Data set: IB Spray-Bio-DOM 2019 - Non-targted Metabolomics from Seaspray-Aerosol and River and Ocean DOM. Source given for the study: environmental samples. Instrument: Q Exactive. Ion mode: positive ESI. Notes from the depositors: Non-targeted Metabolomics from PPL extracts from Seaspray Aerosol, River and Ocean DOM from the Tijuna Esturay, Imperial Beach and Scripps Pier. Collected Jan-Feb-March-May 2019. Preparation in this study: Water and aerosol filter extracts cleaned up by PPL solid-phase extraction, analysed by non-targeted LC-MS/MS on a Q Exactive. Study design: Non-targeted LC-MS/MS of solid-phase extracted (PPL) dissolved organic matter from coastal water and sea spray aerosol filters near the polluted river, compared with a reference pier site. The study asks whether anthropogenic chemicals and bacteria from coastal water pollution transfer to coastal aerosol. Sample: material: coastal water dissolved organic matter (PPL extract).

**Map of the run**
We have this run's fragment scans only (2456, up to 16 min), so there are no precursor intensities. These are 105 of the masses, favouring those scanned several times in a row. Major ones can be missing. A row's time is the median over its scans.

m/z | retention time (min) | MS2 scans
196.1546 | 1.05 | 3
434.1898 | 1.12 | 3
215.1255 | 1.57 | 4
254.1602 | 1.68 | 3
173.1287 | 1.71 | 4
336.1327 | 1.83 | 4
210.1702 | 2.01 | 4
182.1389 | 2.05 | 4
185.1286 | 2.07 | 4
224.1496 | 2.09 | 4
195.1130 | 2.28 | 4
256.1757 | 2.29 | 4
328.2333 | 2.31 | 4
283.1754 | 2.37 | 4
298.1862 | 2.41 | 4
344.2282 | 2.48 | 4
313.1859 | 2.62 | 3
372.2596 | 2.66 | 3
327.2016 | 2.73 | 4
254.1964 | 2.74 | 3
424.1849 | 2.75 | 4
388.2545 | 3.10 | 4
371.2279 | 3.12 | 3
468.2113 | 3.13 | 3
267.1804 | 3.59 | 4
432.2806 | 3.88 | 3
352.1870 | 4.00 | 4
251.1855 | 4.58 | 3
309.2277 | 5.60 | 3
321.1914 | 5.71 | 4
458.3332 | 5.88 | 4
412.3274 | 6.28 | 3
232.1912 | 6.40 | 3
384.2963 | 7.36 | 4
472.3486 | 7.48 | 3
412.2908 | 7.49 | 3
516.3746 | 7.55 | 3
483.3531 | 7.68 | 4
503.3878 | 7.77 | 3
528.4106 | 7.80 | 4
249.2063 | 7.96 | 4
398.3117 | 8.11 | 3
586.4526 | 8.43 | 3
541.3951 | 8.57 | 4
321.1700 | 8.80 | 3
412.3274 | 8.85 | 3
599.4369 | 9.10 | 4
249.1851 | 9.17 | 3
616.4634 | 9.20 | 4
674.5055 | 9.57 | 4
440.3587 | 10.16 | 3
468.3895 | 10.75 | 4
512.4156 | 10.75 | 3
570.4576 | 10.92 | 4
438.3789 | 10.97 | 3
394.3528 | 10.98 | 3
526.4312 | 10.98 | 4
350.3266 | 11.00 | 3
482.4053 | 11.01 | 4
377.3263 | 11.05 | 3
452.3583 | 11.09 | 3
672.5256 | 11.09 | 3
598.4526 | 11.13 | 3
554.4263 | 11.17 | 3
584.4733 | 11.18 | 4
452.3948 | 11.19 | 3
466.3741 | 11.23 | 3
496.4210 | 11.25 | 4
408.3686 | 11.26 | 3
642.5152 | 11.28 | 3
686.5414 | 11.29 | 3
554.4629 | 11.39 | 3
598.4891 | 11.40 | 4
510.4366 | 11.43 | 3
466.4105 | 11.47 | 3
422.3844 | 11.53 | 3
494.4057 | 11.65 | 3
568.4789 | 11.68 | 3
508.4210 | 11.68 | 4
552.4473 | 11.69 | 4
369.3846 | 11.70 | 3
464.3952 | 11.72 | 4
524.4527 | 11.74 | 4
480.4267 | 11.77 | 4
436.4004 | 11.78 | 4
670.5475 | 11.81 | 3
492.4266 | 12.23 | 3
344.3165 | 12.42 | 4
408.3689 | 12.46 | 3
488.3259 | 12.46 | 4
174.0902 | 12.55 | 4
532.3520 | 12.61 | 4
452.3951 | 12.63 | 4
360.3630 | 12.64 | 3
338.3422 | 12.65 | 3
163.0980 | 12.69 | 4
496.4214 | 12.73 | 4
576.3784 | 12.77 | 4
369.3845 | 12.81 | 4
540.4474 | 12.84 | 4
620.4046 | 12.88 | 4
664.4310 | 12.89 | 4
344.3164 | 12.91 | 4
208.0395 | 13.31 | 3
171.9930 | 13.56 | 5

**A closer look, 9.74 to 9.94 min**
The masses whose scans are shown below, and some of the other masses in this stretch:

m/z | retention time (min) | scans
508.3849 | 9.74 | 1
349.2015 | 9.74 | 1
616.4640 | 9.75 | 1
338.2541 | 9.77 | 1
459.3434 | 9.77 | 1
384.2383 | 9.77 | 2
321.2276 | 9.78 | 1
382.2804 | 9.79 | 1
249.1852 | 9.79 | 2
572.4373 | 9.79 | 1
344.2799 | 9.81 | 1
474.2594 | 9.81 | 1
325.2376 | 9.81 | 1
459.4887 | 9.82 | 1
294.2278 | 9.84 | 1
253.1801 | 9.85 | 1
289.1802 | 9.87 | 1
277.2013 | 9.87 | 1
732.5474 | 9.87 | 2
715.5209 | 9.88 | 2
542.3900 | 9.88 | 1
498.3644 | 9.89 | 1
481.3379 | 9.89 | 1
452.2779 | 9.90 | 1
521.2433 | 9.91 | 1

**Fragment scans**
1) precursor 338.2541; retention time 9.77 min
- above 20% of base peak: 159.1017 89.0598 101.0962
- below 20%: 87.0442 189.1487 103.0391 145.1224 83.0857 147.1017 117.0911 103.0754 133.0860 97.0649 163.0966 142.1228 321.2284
Assigned ions: 159.1017 C8H15O3+, 101.0962 C6H13O+, 89.0598 C4H9O2+. Likely formula C16H32O6 ([M+NH4]+, ion C16H36NO6+).
Possible structures for C16H32O6 [M+NH4]+ (probability): CCCCOCCOCCOCCOCC(=O)OCCCC (in silico), p=0.07 | C=COCCOCCOCCOCCOCCOCCCC, p=0.04 | something else, p=0.89

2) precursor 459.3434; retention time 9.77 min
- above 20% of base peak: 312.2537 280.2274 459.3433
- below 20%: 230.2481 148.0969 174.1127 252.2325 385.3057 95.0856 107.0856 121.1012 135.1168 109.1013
Fragment formulas: 312.2537 C18H34NO3+, 280.2274 C17H30NO2+, 230.2481 C14H32NO+, 148.0969 C6H14NO3+. Tentative composition C24H47N2O6+.

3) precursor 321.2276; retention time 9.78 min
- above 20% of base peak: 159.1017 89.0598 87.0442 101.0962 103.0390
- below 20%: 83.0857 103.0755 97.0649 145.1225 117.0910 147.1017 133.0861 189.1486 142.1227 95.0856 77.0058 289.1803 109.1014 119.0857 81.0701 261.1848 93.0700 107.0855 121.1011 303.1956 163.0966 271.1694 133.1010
Elutes with scan 1, and together they fit one molecule, C16H32O6, as [M+NH4]+ there and [M+H]+ here. That would make the ion C16H33O6+.

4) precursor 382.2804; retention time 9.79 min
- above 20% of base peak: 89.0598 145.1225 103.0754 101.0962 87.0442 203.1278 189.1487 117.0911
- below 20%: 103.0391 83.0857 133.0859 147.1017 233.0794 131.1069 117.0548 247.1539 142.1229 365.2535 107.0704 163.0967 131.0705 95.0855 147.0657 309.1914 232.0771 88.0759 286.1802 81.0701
Peaks explained: 145.1225 C8H17O2+, 103.0754 C5H11O2+, 101.0962 C6H13O+, 89.0598 C4H9O2+. Tentative composition C18H40NO7+.

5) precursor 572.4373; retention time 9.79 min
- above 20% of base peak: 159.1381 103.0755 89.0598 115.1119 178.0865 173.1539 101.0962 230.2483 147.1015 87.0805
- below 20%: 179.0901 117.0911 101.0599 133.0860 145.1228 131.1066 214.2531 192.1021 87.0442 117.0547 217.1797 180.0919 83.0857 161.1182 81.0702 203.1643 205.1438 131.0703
Assigned product ions: 178.0865 C10H12NO2+, 173.1539 C10H21O2+, 159.1381 C9H19O2+, 115.1119 C7H15O+, 103.0755 C5H11O2+, 89.0598 C4H9O2+. Tentative composition C28H62NO10+. Class: Organooxygen compounds.

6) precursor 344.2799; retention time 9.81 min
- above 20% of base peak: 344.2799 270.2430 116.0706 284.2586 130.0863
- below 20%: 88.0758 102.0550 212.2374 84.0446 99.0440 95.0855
Peaks explained: 284.2586 C17H34NO2+, 270.2430 C16H32NO2+, 130.0863 C6H12NO2+, 116.0706 C5H10NO2+, 102.0550 C4H8NO2+, 88.0758 C4H10NO+. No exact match. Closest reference: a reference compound, CCCCCCCCCCCCCNC(CC(=O)O)C(=O)O ([M+H]+ 316.2482), shifted by +28.0313 (+C2H4). Likely C19H37NO4, observed as [M+H]+. Likely change: C2H4 more (chain two carbons longer, or two methyls). The scaffold is a hypothesis.

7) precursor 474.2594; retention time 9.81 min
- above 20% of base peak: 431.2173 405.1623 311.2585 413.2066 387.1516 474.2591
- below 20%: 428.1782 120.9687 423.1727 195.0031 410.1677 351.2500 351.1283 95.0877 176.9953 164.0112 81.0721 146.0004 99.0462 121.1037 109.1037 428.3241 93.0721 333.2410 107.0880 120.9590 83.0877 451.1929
Fragments: 431.2173 C19H37NaO7P+, 413.2066 C19H35NaO6P+, 351.2500 C19H36NaO4+, 311.2585 C19H35O3+, 195.0031 C3H9NaO6P+, 120.9687 C2H2O4P+. Likely formula C21H42NO7P ([M+Na]+, ion C21H42NNaO7P+). Class: Glycerophospholipids.

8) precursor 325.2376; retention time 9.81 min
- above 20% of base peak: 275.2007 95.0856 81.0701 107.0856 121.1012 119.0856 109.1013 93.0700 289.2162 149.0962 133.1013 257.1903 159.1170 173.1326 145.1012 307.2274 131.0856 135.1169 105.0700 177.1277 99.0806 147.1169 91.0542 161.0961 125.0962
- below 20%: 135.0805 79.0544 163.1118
Assigned ions: 275.2007 C18H27O2+, 95.0856 C7H11+, 81.0701 C6H9+. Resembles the [M+H-H2O]+ spectrum of FA 18:2;O3 (m/z 311.2217); the precursor differs by +CH2. That gives C19H33O4+. Suggests one more CH2 (methylated form or homolog). Treat the relationship as a lead only.

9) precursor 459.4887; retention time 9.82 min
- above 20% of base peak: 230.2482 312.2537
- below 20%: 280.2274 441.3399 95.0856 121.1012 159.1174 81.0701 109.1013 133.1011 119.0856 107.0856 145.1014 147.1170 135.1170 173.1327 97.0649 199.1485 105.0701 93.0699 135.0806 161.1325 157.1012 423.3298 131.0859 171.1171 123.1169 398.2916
Possibly a dimer of the ion at 230.2482. By mass alone: 121.1012 C9H13+, 95.0856 C7H11+.

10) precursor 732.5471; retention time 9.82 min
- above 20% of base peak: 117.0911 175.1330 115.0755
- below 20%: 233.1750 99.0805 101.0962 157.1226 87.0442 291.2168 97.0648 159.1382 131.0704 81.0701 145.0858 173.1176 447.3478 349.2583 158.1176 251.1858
Peaks explained: 175.1330 C9H19O3+, 117.0911 C6H13O2+. [M+NH4]+ of C36H74O13, probably PPG (12), CC(O)COC(C)COC(C)COC(C)COC(C)COC(C)COC(C)COC(C)COC(C)COC(C)COC(C)COC(C)CO.
Possible structures for C36H74O13 [M+NH4]+ (probability): PPG (12), CC(O)COC(C)COC(C)COC(C)COC(C)COC(C)COC(C)COC(C)COC(C)COC(C)COC(C)COC(C)CO, p=0.89 | something else, p=0.11

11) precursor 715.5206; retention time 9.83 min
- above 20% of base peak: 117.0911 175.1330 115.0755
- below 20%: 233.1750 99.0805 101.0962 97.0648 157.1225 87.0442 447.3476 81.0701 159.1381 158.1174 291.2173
Elutes with scan 10, and together they fit one molecule, C36H74O13, as [M+NH4]+ there and [M+H]+ here. Peaks explained: 175.1330 C9H19O3+, 117.0911 C6H13O2+. [M+H]+ of C36H74O13; best candidate, uncertain: PPG (12), CC(O)COC(C)COC(C)COC(C)COC(C)COC(C)COC(C)COC(C)COC(C)COC(C)COC(C)COC(C)CO.
Possible structures for C36H74O13 [M+H]+ (probability): PPG (12), CC(O)COC(C)COC(C)COC(C)COC(C)COC(C)COC(C)COC(C)COC(C)COC(C)COC(C)COC(C)CO, p=0.69 | something else, p=0.31

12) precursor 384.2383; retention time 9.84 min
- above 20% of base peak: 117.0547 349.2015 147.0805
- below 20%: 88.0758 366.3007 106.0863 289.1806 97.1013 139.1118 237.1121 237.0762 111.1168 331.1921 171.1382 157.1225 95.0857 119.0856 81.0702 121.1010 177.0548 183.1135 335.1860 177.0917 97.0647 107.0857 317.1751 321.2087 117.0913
Assigned ions: 349.2015 C20H29O5+, 147.0805 C10H11O+, 117.0547 C5H9O3+. Likely formula C20H30O6 ([M+NH4]+, ion C20H34NO6+).

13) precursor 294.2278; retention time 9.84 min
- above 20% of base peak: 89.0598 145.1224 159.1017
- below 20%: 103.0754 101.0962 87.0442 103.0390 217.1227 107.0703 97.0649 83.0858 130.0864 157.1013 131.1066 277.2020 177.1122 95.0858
Fragments: 145.1224 C8H17O2+, 89.0598 C4H9O2+. Likely formula C14H28O5 ([M+NH4]+, ion C14H32NO5+).
Possible structures for C14H28O5 [M+NH4]+ (probability): butyl 2-[2-(2-butoxyethoxy)ethoxy]acetate, CCCCOCCOCCOCC(=O)OCCCC, p=0.06 | 1-[2-[2-[2-(2-ethenoxyethoxy)ethoxy]ethoxy]ethoxy]butane, C=COCCOCCOCCOCCOCCCC, p=0.05 | something else, p=0.89

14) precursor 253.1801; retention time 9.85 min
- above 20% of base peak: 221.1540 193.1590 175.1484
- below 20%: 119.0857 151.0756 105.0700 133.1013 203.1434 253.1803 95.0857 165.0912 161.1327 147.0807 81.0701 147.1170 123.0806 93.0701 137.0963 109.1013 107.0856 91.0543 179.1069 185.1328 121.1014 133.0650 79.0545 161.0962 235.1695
Assigned ions: 221.1540 C14H21O2+, 193.1590 C13H21O+, 175.1484 C13H19+, 119.0857 C9H11+. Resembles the [M+H]+ spectrum of 3,4-Dimethyl-5-pentyl-2-furanpropanoic acid (CCCCCc1oc(CCC(=O)O)c(C)c1C, m/z 239.1642); the precursor differs by +CH2. So [M+H]+ of C15H24O3. Suggests one more CH2 (methylated form or homolog). The link is tentative.

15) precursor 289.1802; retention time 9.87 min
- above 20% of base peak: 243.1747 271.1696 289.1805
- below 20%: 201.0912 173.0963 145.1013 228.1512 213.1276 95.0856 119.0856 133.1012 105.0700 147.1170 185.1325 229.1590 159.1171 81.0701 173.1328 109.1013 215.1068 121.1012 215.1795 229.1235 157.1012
Fragments: 271.1696 C18H23O2+, 243.1747 C17H23O+, 201.0912 C13H13O2+. Composition C18H25O3+; not identified further.

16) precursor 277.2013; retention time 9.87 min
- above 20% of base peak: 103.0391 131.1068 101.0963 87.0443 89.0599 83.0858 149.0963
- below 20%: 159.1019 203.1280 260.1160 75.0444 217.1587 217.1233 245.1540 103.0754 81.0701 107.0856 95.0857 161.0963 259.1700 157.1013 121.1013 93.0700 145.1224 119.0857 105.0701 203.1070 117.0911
Comes out with scan 13, and together they fit one molecule, C14H28O5, as [M+NH4]+ there and [M+H]+ here. The ion is then C14H29O5+.
Possible structures for C14H28O5 [M+H]+ (probability): 2-butoxyethyl 2-(2-butoxyethoxy)acetate, CCCCOCCOCC(=O)OCCOCCCC, p=0.25 | something else, p=0.75

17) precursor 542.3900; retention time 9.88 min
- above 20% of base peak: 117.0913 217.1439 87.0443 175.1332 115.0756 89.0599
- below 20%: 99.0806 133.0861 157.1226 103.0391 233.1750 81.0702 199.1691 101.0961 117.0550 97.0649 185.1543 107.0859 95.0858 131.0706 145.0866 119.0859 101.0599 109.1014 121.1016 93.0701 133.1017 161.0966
Formula candidates: C26H56NO10+, score 0.54. If right, neutral C26H52O10, [M+NH4]+. If C26H56NO10+: fragment formulas: 217.1439 C11H21O4+, 117.0913 C6H13O2+, 87.0443 C4H7O2+.

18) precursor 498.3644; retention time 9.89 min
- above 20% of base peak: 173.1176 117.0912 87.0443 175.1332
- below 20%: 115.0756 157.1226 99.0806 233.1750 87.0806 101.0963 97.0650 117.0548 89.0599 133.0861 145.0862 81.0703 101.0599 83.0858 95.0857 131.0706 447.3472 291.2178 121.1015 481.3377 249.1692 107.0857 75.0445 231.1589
Tentative composition C24H52NO9+. The call may need more than this one scan.

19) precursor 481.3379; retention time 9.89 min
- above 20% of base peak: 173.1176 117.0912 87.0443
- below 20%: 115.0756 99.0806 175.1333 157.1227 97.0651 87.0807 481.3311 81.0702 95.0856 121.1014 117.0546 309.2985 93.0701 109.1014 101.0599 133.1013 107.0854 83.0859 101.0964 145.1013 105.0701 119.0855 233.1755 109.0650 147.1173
Formula candidates: C24H49O9+, score 0.86. If right, neutral C24H48O9, [M+H]+. If C24H49O9+: fragment formulas: 175.1333 C9H19O3+, 173.1176 C9H17O3+, 117.0912 C6H13O2+, 115.0756 C6H11O2+, 99.0806 C6H11O+, 87.0443 C4H7O2+.

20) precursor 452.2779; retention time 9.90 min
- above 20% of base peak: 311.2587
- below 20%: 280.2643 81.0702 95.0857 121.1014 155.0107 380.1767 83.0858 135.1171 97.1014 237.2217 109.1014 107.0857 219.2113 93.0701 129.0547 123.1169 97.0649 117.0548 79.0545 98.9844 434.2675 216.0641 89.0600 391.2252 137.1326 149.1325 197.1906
Fragment formulas: 311.2587 C19H35O3+, 280.2643 C18H34NO+, 155.0107 C3H8O5P+, 121.1014 C9H13+, 95.0857 C7H11+, 81.0702 C6H9+. LPE 16:1, C21H42NO7P, [M+H]+; lysophosphatidylethanolamine by its class-specific fragments.

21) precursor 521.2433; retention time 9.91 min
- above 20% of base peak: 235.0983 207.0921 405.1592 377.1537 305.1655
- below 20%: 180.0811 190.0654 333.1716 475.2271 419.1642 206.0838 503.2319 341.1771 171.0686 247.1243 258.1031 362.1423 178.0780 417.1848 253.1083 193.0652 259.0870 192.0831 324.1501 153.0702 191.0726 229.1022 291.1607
Fragments: 405.1592 C22H22ClN6+, 235.0983 C14H11N4+, 207.0921 C14H11N2+. Likely formula C28H33ClN6O2 ([M+H]+, ion C28H34ClN6O2+).

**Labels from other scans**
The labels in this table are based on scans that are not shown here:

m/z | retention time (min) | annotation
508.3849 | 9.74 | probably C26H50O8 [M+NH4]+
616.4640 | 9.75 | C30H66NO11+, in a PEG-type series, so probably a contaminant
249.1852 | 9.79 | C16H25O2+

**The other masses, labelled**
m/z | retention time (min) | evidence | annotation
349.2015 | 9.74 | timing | probably [M+H-H2O]+ of the molecule that gives 384.2383 (C20H30O6)
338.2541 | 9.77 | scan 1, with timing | probably [M+NH4]+ of the molecule that gives 321.2276 (C16H32O6)
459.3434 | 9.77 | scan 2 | tentatively C24H47N2O6+
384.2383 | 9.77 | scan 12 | probably C20H30O6 [M+NH4]+
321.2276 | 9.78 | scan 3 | probably C16H32O6 [M+H]+
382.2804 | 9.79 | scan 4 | tentatively C18H40NO7+
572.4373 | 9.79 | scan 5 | tentatively C28H62NO10+, in a PEG-type series, so probably a contaminant
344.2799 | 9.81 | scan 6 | probably C19H37NO4 [M+H]+
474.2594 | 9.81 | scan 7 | probably C21H42NO7P [M+Na]+
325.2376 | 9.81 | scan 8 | C19H33O4+
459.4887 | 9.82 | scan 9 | unknown
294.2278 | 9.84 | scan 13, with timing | probably [M+NH4]+ of the molecule that gives 277.2013 (C14H28O5)
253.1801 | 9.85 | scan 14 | probably C15H24O3 [M+H]+
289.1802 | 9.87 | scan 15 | C18H25O3+
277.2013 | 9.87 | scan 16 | probably C14H28O5 [M+H]+
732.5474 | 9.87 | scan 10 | likely PPG (12), C36H74O13 [M+NH4]+, usually a lab contaminant
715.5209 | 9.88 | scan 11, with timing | probably [M+H]+ of the molecule that gives 732.5474 (likely PPG (12)), usually a lab contaminant
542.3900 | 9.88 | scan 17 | unknown
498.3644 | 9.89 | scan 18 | tentatively C24H52NO9+
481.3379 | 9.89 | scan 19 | unknown
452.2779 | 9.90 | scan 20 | LPE 16:1, C21H42NO7P [M+H]+
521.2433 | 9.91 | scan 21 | probably C28H33ClN6O2 [M+H]+

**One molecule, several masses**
- At 9.77 min, 2 masses probably come from one molecule, C20H30O6: 384.2383 [M+NH4]+ and 349.2015 [M+H-H2O]+.
- At 9.78 min, 2 masses probably come from one molecule, C16H32O6: 321.2276 [M+H]+ and 338.2541 [M+NH4]+.
- At 9.87 min, 2 masses probably come from one molecule, C14H28O5: 277.2013 [M+H]+ and 294.2278 [M+NH4]+.
- At 9.87 min, 2 masses probably come from one molecule, likely PPG (12) (C36H74O13), usually a lab contaminant: 732.5474 [M+NH4]+ and 715.5209 [M+H]+.